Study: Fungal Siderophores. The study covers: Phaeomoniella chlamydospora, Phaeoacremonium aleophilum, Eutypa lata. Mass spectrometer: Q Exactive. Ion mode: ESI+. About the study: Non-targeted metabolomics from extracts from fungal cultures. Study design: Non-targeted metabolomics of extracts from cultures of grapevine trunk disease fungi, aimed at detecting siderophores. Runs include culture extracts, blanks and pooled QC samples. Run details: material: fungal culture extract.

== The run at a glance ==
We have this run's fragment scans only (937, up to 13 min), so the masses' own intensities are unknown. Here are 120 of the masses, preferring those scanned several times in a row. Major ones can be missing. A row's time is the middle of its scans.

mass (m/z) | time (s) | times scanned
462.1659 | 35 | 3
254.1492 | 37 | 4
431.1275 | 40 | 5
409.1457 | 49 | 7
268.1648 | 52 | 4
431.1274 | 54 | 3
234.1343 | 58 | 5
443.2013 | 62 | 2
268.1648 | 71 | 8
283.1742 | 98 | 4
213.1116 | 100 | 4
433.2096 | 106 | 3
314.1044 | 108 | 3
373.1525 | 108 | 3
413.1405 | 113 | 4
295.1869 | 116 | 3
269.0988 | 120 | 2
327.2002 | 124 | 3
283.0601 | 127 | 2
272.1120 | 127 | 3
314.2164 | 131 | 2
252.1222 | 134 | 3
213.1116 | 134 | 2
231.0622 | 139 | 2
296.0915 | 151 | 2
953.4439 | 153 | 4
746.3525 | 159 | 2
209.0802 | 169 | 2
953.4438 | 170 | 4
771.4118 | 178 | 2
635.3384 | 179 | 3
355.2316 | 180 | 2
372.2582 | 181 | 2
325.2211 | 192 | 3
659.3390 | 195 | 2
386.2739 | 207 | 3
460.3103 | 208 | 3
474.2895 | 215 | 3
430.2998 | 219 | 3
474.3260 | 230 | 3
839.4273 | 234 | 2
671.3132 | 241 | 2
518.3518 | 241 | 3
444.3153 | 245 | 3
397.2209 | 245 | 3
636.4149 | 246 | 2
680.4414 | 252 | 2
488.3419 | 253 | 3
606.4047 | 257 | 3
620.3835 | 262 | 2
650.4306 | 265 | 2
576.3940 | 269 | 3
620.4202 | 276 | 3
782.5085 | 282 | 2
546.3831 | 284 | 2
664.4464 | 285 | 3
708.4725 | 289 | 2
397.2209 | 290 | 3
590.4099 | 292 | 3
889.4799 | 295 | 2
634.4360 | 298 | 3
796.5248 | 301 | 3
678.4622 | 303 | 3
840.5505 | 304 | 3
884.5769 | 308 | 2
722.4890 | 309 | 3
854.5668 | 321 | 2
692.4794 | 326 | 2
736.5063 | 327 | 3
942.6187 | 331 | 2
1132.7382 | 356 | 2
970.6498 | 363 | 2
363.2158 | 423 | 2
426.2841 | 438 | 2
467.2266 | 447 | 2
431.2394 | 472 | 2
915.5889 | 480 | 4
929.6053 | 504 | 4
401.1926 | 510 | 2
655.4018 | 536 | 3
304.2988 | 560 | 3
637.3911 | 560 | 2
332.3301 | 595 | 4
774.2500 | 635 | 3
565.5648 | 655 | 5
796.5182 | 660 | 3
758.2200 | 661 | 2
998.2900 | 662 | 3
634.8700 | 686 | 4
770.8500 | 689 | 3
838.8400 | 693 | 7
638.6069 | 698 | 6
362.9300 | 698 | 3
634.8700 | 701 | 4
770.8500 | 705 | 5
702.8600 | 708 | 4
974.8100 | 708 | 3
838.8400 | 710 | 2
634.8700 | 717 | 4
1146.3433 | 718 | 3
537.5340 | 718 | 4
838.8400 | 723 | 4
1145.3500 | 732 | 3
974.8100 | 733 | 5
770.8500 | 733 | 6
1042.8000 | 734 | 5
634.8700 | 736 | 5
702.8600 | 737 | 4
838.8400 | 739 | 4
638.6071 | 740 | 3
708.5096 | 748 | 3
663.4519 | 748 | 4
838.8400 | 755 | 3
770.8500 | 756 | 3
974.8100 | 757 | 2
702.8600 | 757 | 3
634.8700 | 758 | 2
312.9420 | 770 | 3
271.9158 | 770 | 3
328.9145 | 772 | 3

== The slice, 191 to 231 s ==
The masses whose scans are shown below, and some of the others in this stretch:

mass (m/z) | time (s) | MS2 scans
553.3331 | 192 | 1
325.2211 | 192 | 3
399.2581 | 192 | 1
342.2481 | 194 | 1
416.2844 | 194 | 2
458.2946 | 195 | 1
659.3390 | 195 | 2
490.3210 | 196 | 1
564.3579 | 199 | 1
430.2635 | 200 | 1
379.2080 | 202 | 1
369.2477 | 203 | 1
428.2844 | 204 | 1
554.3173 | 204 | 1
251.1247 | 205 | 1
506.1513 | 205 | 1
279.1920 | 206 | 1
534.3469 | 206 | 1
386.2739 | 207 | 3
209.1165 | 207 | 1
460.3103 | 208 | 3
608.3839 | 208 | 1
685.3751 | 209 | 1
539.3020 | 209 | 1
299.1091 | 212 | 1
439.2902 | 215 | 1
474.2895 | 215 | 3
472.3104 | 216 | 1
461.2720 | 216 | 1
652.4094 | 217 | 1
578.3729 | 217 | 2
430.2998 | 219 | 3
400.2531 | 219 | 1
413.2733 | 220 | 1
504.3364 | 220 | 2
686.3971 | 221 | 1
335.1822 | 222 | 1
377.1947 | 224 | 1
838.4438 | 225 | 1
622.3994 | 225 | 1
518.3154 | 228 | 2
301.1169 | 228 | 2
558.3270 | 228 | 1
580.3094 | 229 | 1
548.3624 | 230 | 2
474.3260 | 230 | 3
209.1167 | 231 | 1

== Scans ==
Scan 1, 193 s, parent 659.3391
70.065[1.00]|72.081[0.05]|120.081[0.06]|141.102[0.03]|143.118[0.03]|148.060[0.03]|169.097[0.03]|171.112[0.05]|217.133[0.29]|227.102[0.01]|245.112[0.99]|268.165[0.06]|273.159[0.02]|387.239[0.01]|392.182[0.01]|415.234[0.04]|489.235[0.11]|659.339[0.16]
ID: [M+H]+ of C32H46N6O9; probably CC(NC(=O)C(N)C(C)C)C(=O)N1CCCC1C(=O)NC(Cc1ccccc1)C(=O)N1CCCC1C(=O)NC(CCC(=O)O)C(=O)O or a near isomer. Confidence 0.74.
Fragment ions:
- 70.065 C4H8N+
- 72.081 C4H10N+
- 120.081 C8H10N+
- 171.112 C8H15N2O2+
- 217.133 C13H17N2O+
- 245.112 C10H17N2O5+
- 268.165 C13H22N3O3+
- 659.339 precursor

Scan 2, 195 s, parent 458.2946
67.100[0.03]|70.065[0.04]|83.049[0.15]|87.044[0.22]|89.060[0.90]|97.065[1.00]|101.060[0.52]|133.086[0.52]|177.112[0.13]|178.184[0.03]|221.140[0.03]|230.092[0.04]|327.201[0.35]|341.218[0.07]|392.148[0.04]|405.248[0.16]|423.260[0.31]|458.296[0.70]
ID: Ranked ion formulas (unconfirmed): C20H44NO10+, score 0.87. If C20H44NO10+: assigned ions: 405.248 C20H37O8+, 327.201 C14H31O8+, 177.112 C8H17O4+, 133.086 C6H13O3+, 101.060 C5H9O2+, 97.065 C6H9O+, 89.060 C4H9O2+, 87.044 C4H7O2+, 83.049 C5H7O+.

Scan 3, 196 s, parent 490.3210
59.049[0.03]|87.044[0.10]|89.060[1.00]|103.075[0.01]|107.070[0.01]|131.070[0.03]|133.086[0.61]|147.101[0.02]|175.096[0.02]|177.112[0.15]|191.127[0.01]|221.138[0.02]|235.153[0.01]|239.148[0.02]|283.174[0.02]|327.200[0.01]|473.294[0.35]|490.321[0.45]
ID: Likely COCCOCCOCCOCCOCCOCCOCCOCCOCCOCCO (C21H44O11, [M+NH4]+). Confidence 0.72. Class: Organooxygen compounds.
Chance of each structure for C21H44O11 [M+NH4]+:
- 72% COCCOCCOCCOCCOCCOCCOCCOCCOCCOCCO
- 28% something else
Fragment ions:
- 87.044 C4H7O2+
- 89.060 C4H9O2+
- 133.086 C6H13O3+
- 177.112 C8H17O4+
- 473.294 C21H45O11+ (NH3 lost)
- 490.321 precursor

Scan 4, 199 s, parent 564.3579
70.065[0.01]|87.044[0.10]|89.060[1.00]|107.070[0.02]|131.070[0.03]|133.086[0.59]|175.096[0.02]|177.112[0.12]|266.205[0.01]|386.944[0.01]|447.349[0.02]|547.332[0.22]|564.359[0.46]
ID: [M+NH4]+ of dodecaethylene glycol (C24H50O13); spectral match. OCCOCCOCCOCCOCCOCCOCCOCCOCCOCCOCCOCCO.
Fragment ions:
- 87.044 C4H7O2+
- 89.060 C4H9O2+ (*CCOCCO)
- 131.070 C6H11O3+
- 133.086 C6H13O3+ (*CCOCCOCCO)
- 175.096 C8H15O4+
- 177.112 C8H17O4+ (*CCOCCOCCOCCO)
- 547.332 C24H51O13+ (NH3 lost)
- 564.359 precursor

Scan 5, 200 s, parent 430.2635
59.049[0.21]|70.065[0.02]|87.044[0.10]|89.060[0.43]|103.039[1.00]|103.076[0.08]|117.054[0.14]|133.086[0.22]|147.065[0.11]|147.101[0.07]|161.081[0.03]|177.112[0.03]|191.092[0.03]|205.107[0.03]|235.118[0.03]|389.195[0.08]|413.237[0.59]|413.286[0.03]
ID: Ion C18H40NO10+, likely [M+NH4]+ of C18H36O10; structure open. Confidence 0.99.
Chance of each structure for C18H36O10 [M+NH4]+:
- 34% COCCOCCOCCOCCOCCOCCOCCOCC(=O)OC
- 11% CCOC(=O)COCCOCCOCCOCCOCCOCCOCCO
- 10% COCCOCCOCCOCCOCCOCCOCCOCCC(=O)O
- 45% something else
Fragment ions:
- 59.049 C3H7O+
- 87.044 C4H7O2+
- 89.060 C4H9O2+
- 103.039 C4H7O3+
- 103.076 C5H11O2+
- 117.054 C5H9O3+
- 133.086 C6H13O3+
- 147.065 C6H11O4+
- 147.101 C7H15O3+
- 413.237 C18H37O10+ (NH3 lost)

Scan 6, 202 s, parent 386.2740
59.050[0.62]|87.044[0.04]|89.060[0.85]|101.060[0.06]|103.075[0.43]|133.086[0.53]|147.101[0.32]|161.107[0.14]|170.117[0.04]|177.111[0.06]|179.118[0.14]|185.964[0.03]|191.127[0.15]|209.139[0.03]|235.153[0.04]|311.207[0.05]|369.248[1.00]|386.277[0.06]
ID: Ion C17H40NO8+, likely [M+NH4]+ of C17H36O8; structure open. Confidence 0.97.
Fragment ions:
- 59.050 C3H7O+
- 87.044 C4H7O2+
- 89.060 C4H9O2+
- 101.060 C5H9O2+
- 103.075 C5H11O2+
- 133.086 C6H13O3+
- 147.101 C7H15O3+
- 170.117 C9H16NO2+
- 177.111 C8H17O4+
- 191.127 C9H19O4+
- 311.207 C14H31O7+ (C3H9NO lost)
- 369.248 C17H37O8+ (NH3 lost)
- 386.277 precursor

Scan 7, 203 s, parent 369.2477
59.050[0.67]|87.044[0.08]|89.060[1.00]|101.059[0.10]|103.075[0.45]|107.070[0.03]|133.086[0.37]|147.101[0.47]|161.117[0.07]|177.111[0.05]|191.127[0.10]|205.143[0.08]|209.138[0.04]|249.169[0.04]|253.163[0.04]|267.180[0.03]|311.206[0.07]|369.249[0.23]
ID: Comes out with scan 6, and together they fit one molecule, C17H36O8, as [M+NH4]+ there and [M+H]+ here. That would make the ion C17H37O8+.
Fragment ions:
- 59.050 C3H7O+
- 87.044 C4H7O2+
- 89.060 C4H9O2+
- 101.059 C5H9O2+
- 103.075 C5H11O2+
- 133.086 C6H13O3+
- 147.101 C7H15O3+
- 161.117 C8H17O3+
- 177.111 C8H17O4+
- 191.127 C9H19O4+
- 205.143 C10H21O4+
- 209.138 C9H21O5+
- 249.169 C12H25O5+
- 253.163 C11H25O6+
- 311.206 C14H31O7+ (C3H6O lost)
- 369.249 precursor

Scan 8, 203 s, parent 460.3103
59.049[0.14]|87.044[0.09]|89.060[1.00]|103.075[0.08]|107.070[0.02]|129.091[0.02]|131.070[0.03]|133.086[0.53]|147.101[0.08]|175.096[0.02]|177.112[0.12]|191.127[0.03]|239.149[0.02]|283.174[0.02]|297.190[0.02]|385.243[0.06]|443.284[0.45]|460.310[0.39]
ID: Ion C20H46NO10+, likely [M+NH4]+ of C20H42O10; structure open. Confidence 0.99.
Chance of each structure for C20H42O10 [M+NH4]+:
- 9% CC(O)COC(C)COCCOCCOCCOCCOCCOCCOCCO (in silico)
- 6% CC(CO)OCC(C)OCCOCCOCCOCCOCCOCCOCCO (in silico)
- 85% something else
Fragment ions:
- 59.049 C3H7O+
- 87.044 C4H7O2+
- 89.060 C4H9O2+
- 103.075 C5H11O2+
- 133.086 C6H13O3+
- 147.101 C7H15O3+
- 177.112 C8H17O4+
- 385.243 C17H37O9+ (C3H9NO lost)
- 443.284 C20H43O10+ (NH3 lost)
- 460.310 precursor

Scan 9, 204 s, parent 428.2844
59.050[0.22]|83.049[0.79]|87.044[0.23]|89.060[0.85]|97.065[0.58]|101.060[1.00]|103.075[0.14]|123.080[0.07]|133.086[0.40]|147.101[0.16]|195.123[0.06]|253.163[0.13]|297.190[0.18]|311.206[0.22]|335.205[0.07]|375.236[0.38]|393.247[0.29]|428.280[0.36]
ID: Ranked ion formulas (unconfirmed): C19H42NO9+, score 0.72. If C19H42NO9+: assigned ions: 393.247 C19H37O8+, 375.236 C19H35O7+, 335.205 C16H31O7+, 311.206 C14H31O7+, 297.190 C13H29O7+, 195.123 C8H19O5+, 147.101 C7H15O3+, 133.086 C6H13O3+, 123.080 C8H11O+, 103.075 C5H11O2+, 101.060 C5H9O2+, 97.065 C6H9O+, 89.060 C4H9O2+, 87.044 C4H7O2+, 83.049 C5H7O+, 59.050 C3H7O+. Neutral losses: H2O + NH3 to 393.247.

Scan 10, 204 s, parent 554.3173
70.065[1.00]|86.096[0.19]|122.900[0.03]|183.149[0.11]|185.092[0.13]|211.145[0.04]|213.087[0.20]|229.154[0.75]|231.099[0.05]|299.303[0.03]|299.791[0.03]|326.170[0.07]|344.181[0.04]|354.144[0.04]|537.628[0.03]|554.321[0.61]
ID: By mass alone: 86.096 C5H12N+, 70.065 C4H8N+.

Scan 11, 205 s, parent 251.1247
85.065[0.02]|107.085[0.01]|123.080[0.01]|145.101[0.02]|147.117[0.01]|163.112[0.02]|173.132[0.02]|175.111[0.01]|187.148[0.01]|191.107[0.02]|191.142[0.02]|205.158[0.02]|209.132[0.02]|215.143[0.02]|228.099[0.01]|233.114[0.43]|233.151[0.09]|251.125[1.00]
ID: Ion C12H20NaO4+, likely [M+Na]+ of C12H20O4; structure open. Confidence 0.83.
Fragment ions:
- 85.065 C5H9O+
- 145.101 C11H13+
- 163.112 C11H15O+
- 191.107 C12H15O2+
- 233.114 C12H18NaO3+ (H2O lost)
- 251.125 precursor

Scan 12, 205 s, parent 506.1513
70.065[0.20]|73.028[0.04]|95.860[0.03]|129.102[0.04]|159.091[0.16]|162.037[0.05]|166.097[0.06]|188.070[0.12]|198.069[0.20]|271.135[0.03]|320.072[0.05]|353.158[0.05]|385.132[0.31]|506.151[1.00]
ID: Ion C22H28N5O5S2+, likely [M+H]+ of C22H27N5O5S2; structure open. Confidence 0.79.
Fragment ions:
- 70.065 C4H8N+
- 73.028 C3H5O2+
- 129.102 C6H13N2O+
- 159.091 C10H11N2+
- 162.037 C9H8NS+
- 166.097 C8H12N3O+
- 188.070 C11H10NO2+
- 198.069 C8H12N3OS+
- 320.072 C11H18N3O4S2+
- 385.132 C19H21N4O3S+
- 506.151 precursor

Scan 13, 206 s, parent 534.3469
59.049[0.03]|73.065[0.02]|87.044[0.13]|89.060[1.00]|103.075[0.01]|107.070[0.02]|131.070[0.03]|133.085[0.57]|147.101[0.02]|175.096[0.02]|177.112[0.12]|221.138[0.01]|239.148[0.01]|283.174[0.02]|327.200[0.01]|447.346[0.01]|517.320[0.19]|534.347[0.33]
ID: Ion C23H52NO12+, likely [M+NH4]+ of C23H48O12; structure open. Confidence 0.99. Class: Organooxygen compounds.
Fragment ions:
- 87.044 C4H7O2+
- 89.060 C4H9O2+
- 133.085 C6H13O3+
- 177.112 C8H17O4+
- 517.320 C23H49O12+ (NH3 lost)
- 534.347 precursor

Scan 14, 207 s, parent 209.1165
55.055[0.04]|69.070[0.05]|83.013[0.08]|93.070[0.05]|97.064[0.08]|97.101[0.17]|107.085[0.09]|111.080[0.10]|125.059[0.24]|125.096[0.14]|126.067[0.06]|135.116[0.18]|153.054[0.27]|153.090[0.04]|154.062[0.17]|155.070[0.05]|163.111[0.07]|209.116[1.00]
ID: Ion formula C12H17O3+; adduct and structure open. Confidence 1.00.
Fragment ions:
- 55.055 C4H7+
- 69.070 C5H9+
- 83.013 C4H3O2+
- 93.070 C7H9+
- 97.064 C6H9O+
- 97.101 C7H13+
- 107.085 C8H11+
- 111.080 C7H11O+ (C5H6O2 lost)
- 125.059 C7H9O2+ (C5H8O lost)
- 125.096 C8H13O+ (C4H4O2 lost)
- 135.116 C10H15+ (C2H2O3 lost)
- 153.054 C8H9O3+ (C4H8 lost)
- 153.090 C9H13O2+ (C3H4O lost)
- 154.062 C8H10O3+•
- 155.070 C8H11O3+ (C4H6 lost)
- 163.111 C11H15O+ (CH2O2 lost)
- 209.116 precursor

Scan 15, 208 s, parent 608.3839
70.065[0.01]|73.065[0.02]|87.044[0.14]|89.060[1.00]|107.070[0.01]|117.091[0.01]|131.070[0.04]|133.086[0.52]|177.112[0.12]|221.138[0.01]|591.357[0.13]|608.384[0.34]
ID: [M+NH4]+ of C26H54O14. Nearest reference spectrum HO-PEG13-OH, OCCOCCOCCOCCOCCOCCOCCOCCOCCOCCOCCOCCOCCO; the fit is partial, so an isomer is as likely.
Fragment ions:
- 73.065 C4H9O+
- 87.044 C4H7O2+
- 89.060 C4H9O2+
- 117.091 C6H13O2+
- 133.086 C6H13O3+
- 177.112 C8H17O4+
- 221.138 C10H21O5+
- 608.384 precursor

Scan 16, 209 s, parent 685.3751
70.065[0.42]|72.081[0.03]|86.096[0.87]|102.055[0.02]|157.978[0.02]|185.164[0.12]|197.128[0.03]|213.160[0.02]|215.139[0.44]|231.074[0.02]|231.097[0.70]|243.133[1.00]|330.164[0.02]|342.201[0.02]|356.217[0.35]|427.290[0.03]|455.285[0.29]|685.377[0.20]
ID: Ion C31H53N6O11+, likely [M+H]+ of C31H52N6O11; structure open. Confidence 0.86.
Fragment ions:
- 70.065 C4H8N+
- 86.096 C5H12N+
- 185.164 C10H21N2O+
- 215.139 C10H19N2O3+
- 231.097 C9H15N2O5+
- 243.133 C11H19N2O4+
- 356.217 C17H30N3O5+
- 685.377 precursor

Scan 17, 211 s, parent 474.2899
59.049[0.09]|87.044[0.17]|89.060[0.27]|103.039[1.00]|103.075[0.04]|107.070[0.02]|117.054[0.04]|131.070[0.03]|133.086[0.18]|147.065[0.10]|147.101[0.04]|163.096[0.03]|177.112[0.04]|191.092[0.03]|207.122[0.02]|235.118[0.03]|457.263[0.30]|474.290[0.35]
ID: Ion C20H44NO11+, likely [M+NH4]+ of C20H40O11; structure open. Confidence 0.99. Class: Carboxylic acids and derivatives.
Chance of each structure for C20H40O11 [M+NH4]+:
- 16% COCCOCCOCCOCCOCCOCCOCCOCCOCC(=O)OC
- 6% CCOC(=O)COCCOCCOCCOCCOCCOCCOCCOCCO (in silico)
- 3% COC(=O)CCOCCOCCOCCOCCOCCOCCOCCOCCO
- 75% something else
Fragment ions:
- 59.049 C3H7O+
- 87.044 C4H7O2+
- 89.060 C4H9O2+
- 103.039 C4H7O3+
- 103.075 C5H11O2+
- 117.054 C5H9O3+
- 133.086 C6H13O3+
- 147.065 C6H11O4+
- 457.263 C20H41O11+ (NH3 lost)
- 474.290 precursor

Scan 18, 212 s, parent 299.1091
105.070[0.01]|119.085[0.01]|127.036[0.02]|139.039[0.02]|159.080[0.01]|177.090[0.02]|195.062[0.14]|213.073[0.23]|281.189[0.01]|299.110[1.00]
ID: Likely 3R-[3R-(3R-Hydroxybutyryloxy)-butyryloxy)buteric acid, CC(O)CC(=O)OC(C)CC(=O)OC(C)CC(=O)O (C12H20O7, [M+Na]+). Confidence 0.70.
Chance of each structure for C12H20O7 [M+Na]+:
- 70% 3R-[3R-(3R-Hydroxybutyryloxy)-butyryloxy)buteric acid, CC(O)CC(=O)OC(C)CC(=O)OC(C)CC(=O)O
- 30% something else
Fragment ions:
- 127.036 C4H8NaO3+
- 139.039 C7H7O3+
- 159.080 C11H11O+
- 177.090 C11H13O2+
- 195.062 C8H12NaO4+
- 213.073 C8H14NaO5+ (C4H6O2 lost)
- 299.110 precursor

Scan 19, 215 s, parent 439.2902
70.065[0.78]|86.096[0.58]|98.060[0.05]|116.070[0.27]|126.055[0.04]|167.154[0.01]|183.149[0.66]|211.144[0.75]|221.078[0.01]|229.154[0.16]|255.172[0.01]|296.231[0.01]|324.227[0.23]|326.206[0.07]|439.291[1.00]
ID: Ion C22H39N4O5+, likely [M+H]+ of C22H38N4O5; structure open. Confidence 0.97.
Chance of each structure for C22H38N4O5 [M+H]+:
- 7% CC(C)CC(N)C(=O)N1CCCC1C(=O)NC(CC(C)C)C(=O)N1CCCC1C(=O)O (in silico)
- 4% CCC(C)C(N)C(=O)N1CCCC1C(=O)NC(CC(C)C)C(=O)N1CCCC1C(=O)O (in silico)
- 3% CCC(C)C(NC(=O)C1CCCN1C(=O)C(N)CC(C)C)C(=O)N1CCCC1C(=O)O (in silico)
- 86% something else
Fragment ions:
- 70.065 C4H8N+
- 86.096 C5H12N+
- 98.060 C5H8NO+
- 116.070 C5H10NO2+
- 126.055 C6H8NO2+
- 183.149 C10H19N2O+
- 211.144 C11H19N2O2+
- 229.154 C11H21N2O3+
- 324.227 C17H30N3O3+
- 326.206 C16H28N3O4+
- 439.291 precursor

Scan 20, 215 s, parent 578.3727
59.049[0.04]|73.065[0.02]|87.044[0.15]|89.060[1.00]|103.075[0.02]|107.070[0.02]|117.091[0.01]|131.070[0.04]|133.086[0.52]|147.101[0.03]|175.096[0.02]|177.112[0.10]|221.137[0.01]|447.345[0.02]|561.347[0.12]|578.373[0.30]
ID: Ion C25H56NO13+, likely [M+NH4]+ of C25H52O13; structure open. Confidence 0.99.
Fragment ions:
- 59.049 C3H7O+
- 87.044 C4H7O2+
- 89.060 C4H9O2+
- 133.086 C6H13O3+
- 177.112 C8H17O4+
- 561.347 C25H53O13+ (NH3 lost)
- 578.373 precursor

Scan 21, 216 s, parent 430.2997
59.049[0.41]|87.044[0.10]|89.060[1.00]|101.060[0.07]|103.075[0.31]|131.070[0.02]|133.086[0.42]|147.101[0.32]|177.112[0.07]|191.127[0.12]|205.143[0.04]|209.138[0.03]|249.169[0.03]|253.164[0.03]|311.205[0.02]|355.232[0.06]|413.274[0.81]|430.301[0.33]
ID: Ion C19H44NO9+, likely [M+NH4]+ of C19H40O9; structure open. Confidence 0.98. Class: Organooxygen compounds.
Fragment ions:
- 59.049 C3H7O+
- 87.044 C4H7O2+
- 89.060 C4H9O2+
- 101.060 C5H9O2+
- 103.075 C5H11O2+
- 133.086 C6H13O3+
- 147.101 C7H15O3+
- 177.112 C8H17O4+
- 191.127 C9H19O4+
- 355.232 C16H35O8+ (C3H9NO lost)
- 413.274 C19H41O9+ (NH3 lost)
- 430.301 precursor

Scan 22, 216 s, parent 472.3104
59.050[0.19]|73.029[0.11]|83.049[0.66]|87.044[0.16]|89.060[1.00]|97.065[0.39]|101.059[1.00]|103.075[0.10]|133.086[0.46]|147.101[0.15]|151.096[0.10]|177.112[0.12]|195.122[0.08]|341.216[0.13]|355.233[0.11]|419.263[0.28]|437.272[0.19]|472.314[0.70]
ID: Ranked ion formulas (unconfirmed): C21H46NO10+, score 0.78. Top candidate: [M+NH4]+ of C21H42O10. If C21H46NO10+: peaks explained: 437.272 C21H41O9+, 419.263 C21H39O8+, 341.216 C15H33O8+, 195.122 C8H19O5+, 177.112 C8H17O4+, 151.096 C6H15O4+, 147.101 C7H15O3+, 133.086 C6H13O3+, 103.075 C5H11O2+, 101.059 C5H9O2+, 97.065 C6H9O+, 89.060 C4H9O2+, 87.044 C4H7O2+, 83.049 C5H7O+, 73.029 C3H5O2+, 59.050 C3H7O+.

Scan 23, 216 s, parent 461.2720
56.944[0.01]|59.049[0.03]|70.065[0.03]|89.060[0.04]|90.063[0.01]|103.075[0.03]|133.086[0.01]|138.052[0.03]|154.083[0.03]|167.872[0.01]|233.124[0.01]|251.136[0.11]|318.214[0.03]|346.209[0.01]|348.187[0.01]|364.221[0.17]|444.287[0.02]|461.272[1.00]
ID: Appears at about the same time as scan 19, and the two masses fit one molecule, C22H38N4O5, as [M+H]+ there and [M+Na]+ here. So this ion is probably C22H38N4NaO5+.
Chance of each structure for C22H38N4O5 [M+Na]+:
- 7% CC(C)CC(N)C(=O)N1CCCC1C(=O)NC(CC(C)C)C(=O)N1CCCC1C(=O)O (in silico)
- 5% CCC(C)C(NC(=O)C1CCCN1C(=O)C(N)CC(C)C)C(=O)N1CCCC1C(=O)O (in silico)
- 3% CCC(C)C(N)C(=O)N1CCCC1C(=O)NC(CC(C)C)C(=O)N1CCCC1C(=O)O (in silico)
- 85% something else
Fragment ions:
- 59.049 C3H7O+
- 70.065 C4H8N+
- 103.075 C5H11O2+
- 138.052 C5H9NNaO2+
- 154.083 C6H13NNaO2+
- 233.124 C8H17N4O4+
- 251.136 C11H20N2NaO3+
- 318.214 C16H29N3NaO2+
- 346.209 C17H29N3NaO3+
- 364.221 C17H31N3NaO4+ (C5H7NO lost)
- 461.272 precursor

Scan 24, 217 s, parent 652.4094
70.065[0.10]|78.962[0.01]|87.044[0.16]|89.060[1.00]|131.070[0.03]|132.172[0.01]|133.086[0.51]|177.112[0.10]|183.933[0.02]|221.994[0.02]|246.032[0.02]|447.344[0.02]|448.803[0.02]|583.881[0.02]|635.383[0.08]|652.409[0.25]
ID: Best ion formula, uncertain: C28H62NO15+. Confidence 0.90.
Fragment ions:
- 87.044 C4H7O2+
- 89.060 C4H9O2+
- 133.086 C6H13O3+
- 177.112 C8H17O4+
- 635.383 C28H59O15+ (NH3 lost)
- 652.409 precursor

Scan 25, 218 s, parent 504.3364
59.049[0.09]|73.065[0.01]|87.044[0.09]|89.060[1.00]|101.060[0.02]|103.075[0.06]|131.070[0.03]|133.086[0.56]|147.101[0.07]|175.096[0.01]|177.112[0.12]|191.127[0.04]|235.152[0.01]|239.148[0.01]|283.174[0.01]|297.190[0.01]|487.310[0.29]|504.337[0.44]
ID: Ion C22H50NO11+, likely [M+NH4]+ of C22H46O11; structure open. Confidence 0.90. Class: Organooxygen compounds.
Chance of each structure for C22H46O11 [M+NH4]+:
- 56% CCOCCOCCOCCOCCOCCOCCOCCOCCOCCOCCO
- 3% OCCOCCOCCOCCOCCCCOCCOCCOCCOCCOCCO
- 41% something else
Fragment ions:
- 59.049 C3H7O+
- 87.044 C4H7O2+
- 89.060 C4H9O2+
- 103.075 C5H11O2+
- 133.086 C6H13O3+
- 147.101 C7H15O3+
- 177.112 C8H17O4+
- 487.310 C22H47O11+ (NH3 lost)
- 504.337 precursor

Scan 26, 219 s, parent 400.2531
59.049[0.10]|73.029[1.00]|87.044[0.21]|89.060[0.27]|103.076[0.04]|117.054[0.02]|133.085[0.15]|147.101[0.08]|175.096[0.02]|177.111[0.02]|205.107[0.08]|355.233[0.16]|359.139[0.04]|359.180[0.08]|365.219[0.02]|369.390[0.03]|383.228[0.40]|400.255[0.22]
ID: Ion C17H38NO9+, likely [M+NH4]+ of C17H34O9; structure open. Confidence 0.97.
Fragment ions:
- 59.049 C3H7O+
- 73.029 C3H5O2+
- 87.044 C4H7O2+
- 89.060 C4H9O2+
- 103.076 C5H11O2+
- 133.085 C6H13O3+
- 147.101 C7H15O3+
- 205.107 C9H17O5+
- 383.228 C17H35O9+ (NH3 lost)
- 400.255 precursor

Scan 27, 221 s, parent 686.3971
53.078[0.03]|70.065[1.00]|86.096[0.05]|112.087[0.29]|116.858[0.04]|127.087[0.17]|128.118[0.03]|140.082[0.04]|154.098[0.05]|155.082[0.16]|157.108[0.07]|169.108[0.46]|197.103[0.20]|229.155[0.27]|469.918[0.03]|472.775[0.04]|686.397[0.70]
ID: Tentatively CCC(C)C(NC(=O)C1CCCN1C(=O)C(Cc1ccccc1)NC(=O)C1CCCN1C(=O)CNC(=O)C(N)CCCNC(=N)N)C(=O)O or a related isomer (C33H51N9O7, [M+H]+). Confidence 0.59.
Fragment ions:
- 70.065 C4H8N+
- 86.096 C5H12N+
- 112.087 C5H10N3+
- 127.087 C6H11N2O+
- 154.098 C7H12N3O+
- 155.082 C7H11N2O2+
- 157.108 C6H13N4O+
- 169.108 C7H13N4O+
- 197.103 C8H13N4O2+
- 229.155 C11H21N2O3+
- 686.397 precursor

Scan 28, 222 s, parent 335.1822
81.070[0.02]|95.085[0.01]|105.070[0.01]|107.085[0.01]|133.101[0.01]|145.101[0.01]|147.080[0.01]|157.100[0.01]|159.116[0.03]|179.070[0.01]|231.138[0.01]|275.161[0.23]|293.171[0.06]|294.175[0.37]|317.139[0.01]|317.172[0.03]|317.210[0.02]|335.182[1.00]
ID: Ion C17H28NaO5+, likely [M+Na]+ of C17H28O5; structure open.

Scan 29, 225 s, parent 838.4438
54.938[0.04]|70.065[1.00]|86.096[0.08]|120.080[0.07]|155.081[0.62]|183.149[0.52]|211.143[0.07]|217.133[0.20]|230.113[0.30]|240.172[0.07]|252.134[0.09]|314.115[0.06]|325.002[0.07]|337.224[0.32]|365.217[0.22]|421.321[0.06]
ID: Tentatively CCC(C)C(NC(=O)C1CCCN1C(=O)CNC(=O)C1CCCN1C(=O)C(Cc1ccccc1)NC(=O)C1CCCN1)C(=O)N1CCCC1C(=O)NC(CC(N)=O)C(=O)O or a related isomer (C41H59N9O10, [M+H]+). Confidence 0.51.
Chance of each structure for C41H59N9O10 [M+H]+:
- 42% CCC(C)C(NC(=O)C1CCCN1C(=O)CNC(=O)C1CCCN1C(=O)C(Cc1ccccc1)NC(=O)C1CCCN1)C(=O)N1CCCC1C(=O)NC(CC(N)=O)C(=O)O
- 3% CC(C)CC(NC(=O)C1CCCN1C(=O)CNC(=O)C1CCCN1C(=O)C(Cc1ccccc1)NC(=O)C1CCCN1)C(=O)N1CCCC1C(=O)NC(CC(N)=O)C(=O)O (in silico)
- 55% something else
Fragment ions:
- 70.065 C4H8N+
- 86.096 C5H12N+
- 120.080 C8H10N+
- 155.081 C7H11N2O2+
- 183.149 C10H19N2O+
- 211.143 C11H19N2O2+
- 217.133 C13H17N2O+
- 252.134 C12H18N3O3+
- 337.224 C19H31NO4+•
- 421.321 C28H41N2O+

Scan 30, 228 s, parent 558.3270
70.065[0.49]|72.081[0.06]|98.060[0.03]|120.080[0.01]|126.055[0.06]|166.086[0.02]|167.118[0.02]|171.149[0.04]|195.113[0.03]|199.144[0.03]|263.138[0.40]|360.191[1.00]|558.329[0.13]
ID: [M+H]+ of C29H43N5O6; probably CC(C)C(N)C(=O)NC(C(=O)N1CCCC1C(=O)N1CCCC1C(=O)NC(Cc1ccccc1)C(=O)O)C(C)C or a near isomer. Confidence 0.78.
Fragment ions:
- 70.065 C4H8N+
- 72.081 C4H10N+
- 126.055 C6H8NO2+
- 171.149 C9H19N2O+
- 263.138 C14H19N2O3+
- 360.191 C19H26N3O4+
- 558.329 precursor

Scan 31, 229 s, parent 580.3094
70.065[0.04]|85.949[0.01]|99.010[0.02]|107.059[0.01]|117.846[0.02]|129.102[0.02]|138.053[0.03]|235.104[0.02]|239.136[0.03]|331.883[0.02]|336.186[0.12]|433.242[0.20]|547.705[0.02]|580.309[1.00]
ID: Comes out with scan 30, and together they fit one molecule, C29H43N5O6, as [M+H]+ there and [M+Na]+ here. [M+Na]+ of C29H43N5O6; probably CC(C)C(N)C(=O)NC(C(=O)N1CCCC1C(=O)N1CCCC1C(=O)NC(Cc1ccccc1)C(=O)O)C(C)C or a near isomer. Confidence 0.75.
Fragment ions:
- 70.065 C4H8N+
- 129.102 C6H13N2O+
- 138.053 C5H9NNaO2+
- 235.104 C10H16N2NaO3+
- 239.136 C10H20N2NaO3+
- 336.186 C12H26N5O6+
- 433.242 C20H34N4NaO5+
- 580.309 precursor

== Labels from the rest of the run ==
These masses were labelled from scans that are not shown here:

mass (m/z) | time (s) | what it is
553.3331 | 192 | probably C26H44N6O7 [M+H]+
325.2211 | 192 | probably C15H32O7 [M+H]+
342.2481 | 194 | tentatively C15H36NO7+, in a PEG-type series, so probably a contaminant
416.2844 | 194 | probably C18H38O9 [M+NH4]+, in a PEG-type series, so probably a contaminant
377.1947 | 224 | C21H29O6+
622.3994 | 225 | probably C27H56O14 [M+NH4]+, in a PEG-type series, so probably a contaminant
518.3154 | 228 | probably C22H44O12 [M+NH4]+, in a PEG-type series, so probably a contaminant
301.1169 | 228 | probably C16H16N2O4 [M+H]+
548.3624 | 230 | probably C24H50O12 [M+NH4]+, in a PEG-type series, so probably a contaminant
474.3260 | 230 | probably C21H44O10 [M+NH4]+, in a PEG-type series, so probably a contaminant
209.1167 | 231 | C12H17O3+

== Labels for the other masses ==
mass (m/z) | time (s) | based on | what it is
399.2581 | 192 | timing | probably [M+H]+ of the molecule that gives 416.2844 (C18H38O9), in a PEG-type series, so probably a contaminant
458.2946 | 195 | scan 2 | unknown
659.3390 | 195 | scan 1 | likely CC(NC(=O)C(N)C(C)C)C(=O)N1CCCC1C(=O)NC(Cc1ccccc1)C(=O)N1CCCC1C(=O)NC(CCC(=O)O)C(=O)O or an isomer, C32H46N6O9 [M+H]+
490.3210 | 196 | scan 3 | likely COCCOCCOCCOCCOCCOCCOCCOCCOCCOCCO, C21H44O11 [M+NH4]+, usually a lab contaminant
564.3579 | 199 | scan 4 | putatively dodecaethylene glycol, C24H50O13 [M+NH4]+, usually a lab contaminant
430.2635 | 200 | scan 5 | probably C18H36O10 [M+NH4]+, in a PEG-type series, so probably a contaminant
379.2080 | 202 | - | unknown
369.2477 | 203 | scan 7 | probably C17H36O8 [M+H]+
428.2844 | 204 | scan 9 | unknown
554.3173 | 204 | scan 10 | unknown
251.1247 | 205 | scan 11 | probably C12H20O4 [M+Na]+
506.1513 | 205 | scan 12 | probably C22H27N5O5S2 [M+H]+
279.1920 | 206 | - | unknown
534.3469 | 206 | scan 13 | probably C23H48O12 [M+NH4]+, in a PEG-type series, so probably a contaminant
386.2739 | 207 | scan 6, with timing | probably [M+NH4]+ of the molecule that gives 369.2477 (C17H36O8)
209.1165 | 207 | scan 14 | C12H17O3+
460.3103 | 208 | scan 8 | probably C20H42O10 [M+NH4]+, in a PEG-type series, so probably a contaminant
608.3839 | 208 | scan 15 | tentatively HO-PEG13-OH or an isomer, C26H54O14 [M+NH4]+, usually a lab contaminant
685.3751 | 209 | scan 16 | probably C31H52N6O11 [M+H]+
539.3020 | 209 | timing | probably [M+Na]+ of the molecule that gives 534.3469 (C23H48O12), in a PEG-type series, so probably a contaminant
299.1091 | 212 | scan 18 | likely 3R-[3R-(3R-Hydroxybutyryloxy)-butyryloxy)buteric acid, C12H20O7 [M+Na]+
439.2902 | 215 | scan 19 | probably C22H38N4O5 [M+H]+
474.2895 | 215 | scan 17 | probably C20H40O11 [M+NH4]+, in a PEG-type series, so probably a contaminant
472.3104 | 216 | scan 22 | unknown
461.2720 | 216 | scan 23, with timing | probably [M+Na]+ of the molecule that gives 439.2902 (C22H38N4O5)
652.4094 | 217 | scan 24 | tentatively C28H62NO15+
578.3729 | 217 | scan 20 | probably C25H52O13 [M+NH4]+, in a PEG-type series, so probably a contaminant
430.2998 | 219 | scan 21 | probably C19H40O9 [M+NH4]+, in a PEG-type series, so probably a contaminant
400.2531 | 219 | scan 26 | probably C17H34O9 [M+NH4]+
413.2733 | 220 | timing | probably [M+H]+ of the molecule that gives 430.2998 (C19H40O9), in a PEG-type series, so probably a contaminant
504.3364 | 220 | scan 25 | probably C22H46O11 [M+NH4]+, in a PEG-type series, so probably a contaminant
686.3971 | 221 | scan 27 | tentatively CCC(C)C(NC(=O)C1CCCN1C(=O)C(Cc1ccccc1)NC(=O)C1CCCN1C(=O)CNC(=O)C(N)CCCNC(=N)N)C(=O)O or an isomer, C33H51N9O7 [M+H]+
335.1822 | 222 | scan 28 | probably C17H28O5 [M+Na]+
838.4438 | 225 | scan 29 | tentatively CCC(C)C(NC(=O)C1CCCN1C(=O)CNC(=O)C1CCCN1C(=O)C(Cc1ccccc1)NC(=O)C1CCCN1)C(=O)N1CCCC1C(=O)NC(CC(N)=O)C(=O)O or an isomer, C41H59N9O10 [M+H]+
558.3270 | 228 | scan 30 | likely CC(C)C(N)C(=O)NC(C(=O)N1CCCC1C(=O)N1CCCC1C(=O)NC(Cc1ccccc1)C(=O)O)C(C)C or an isomer, C29H43N5O6 [M+H]+
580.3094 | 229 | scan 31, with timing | probably [M+Na]+ of the molecule that gives 558.3270 (C29H43N5O6)

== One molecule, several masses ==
- At 194 s, 2 masses probably come from one molecule, C18H38O9, in a PEG-type series, so probably a contaminant: 416.2844 [M+NH4]+ and 399.2581 [M+H]+.
- At 203 s, 2 masses probably come from one molecule, C17H36O8: 369.2477 [M+H]+ and 386.2739 [M+NH4]+.
- At 206 s, 2 masses probably come from one molecule, C23H48O12, in a PEG-type series, so probably a contaminant: 534.3469 [M+NH4]+ and 539.3020 [M+Na]+.
- At 215 s, 2 masses probably come from one molecule, C22H38N4O5: 439.2902 [M+H]+ and 461.2720 [M+Na]+.
- At 219 s, 2 masses probably come from one molecule, C19H40O9, in a PEG-type series, so probably a contaminant: 430.2998 [M+NH4]+ and 413.2733 [M+H]+.
- At 228 s, 2 masses probably come from one molecule, likely CC(C)C(N)C(=O)NC(C(=O)N1CCCC1C(=O)N1CCCC1C(=O)NC(Cc1ccccc1)C(=O)O)C(C)C or an isomer (C29H43N5O6): 558.3270 [M+H]+ and 580.3094 [M+Na]+.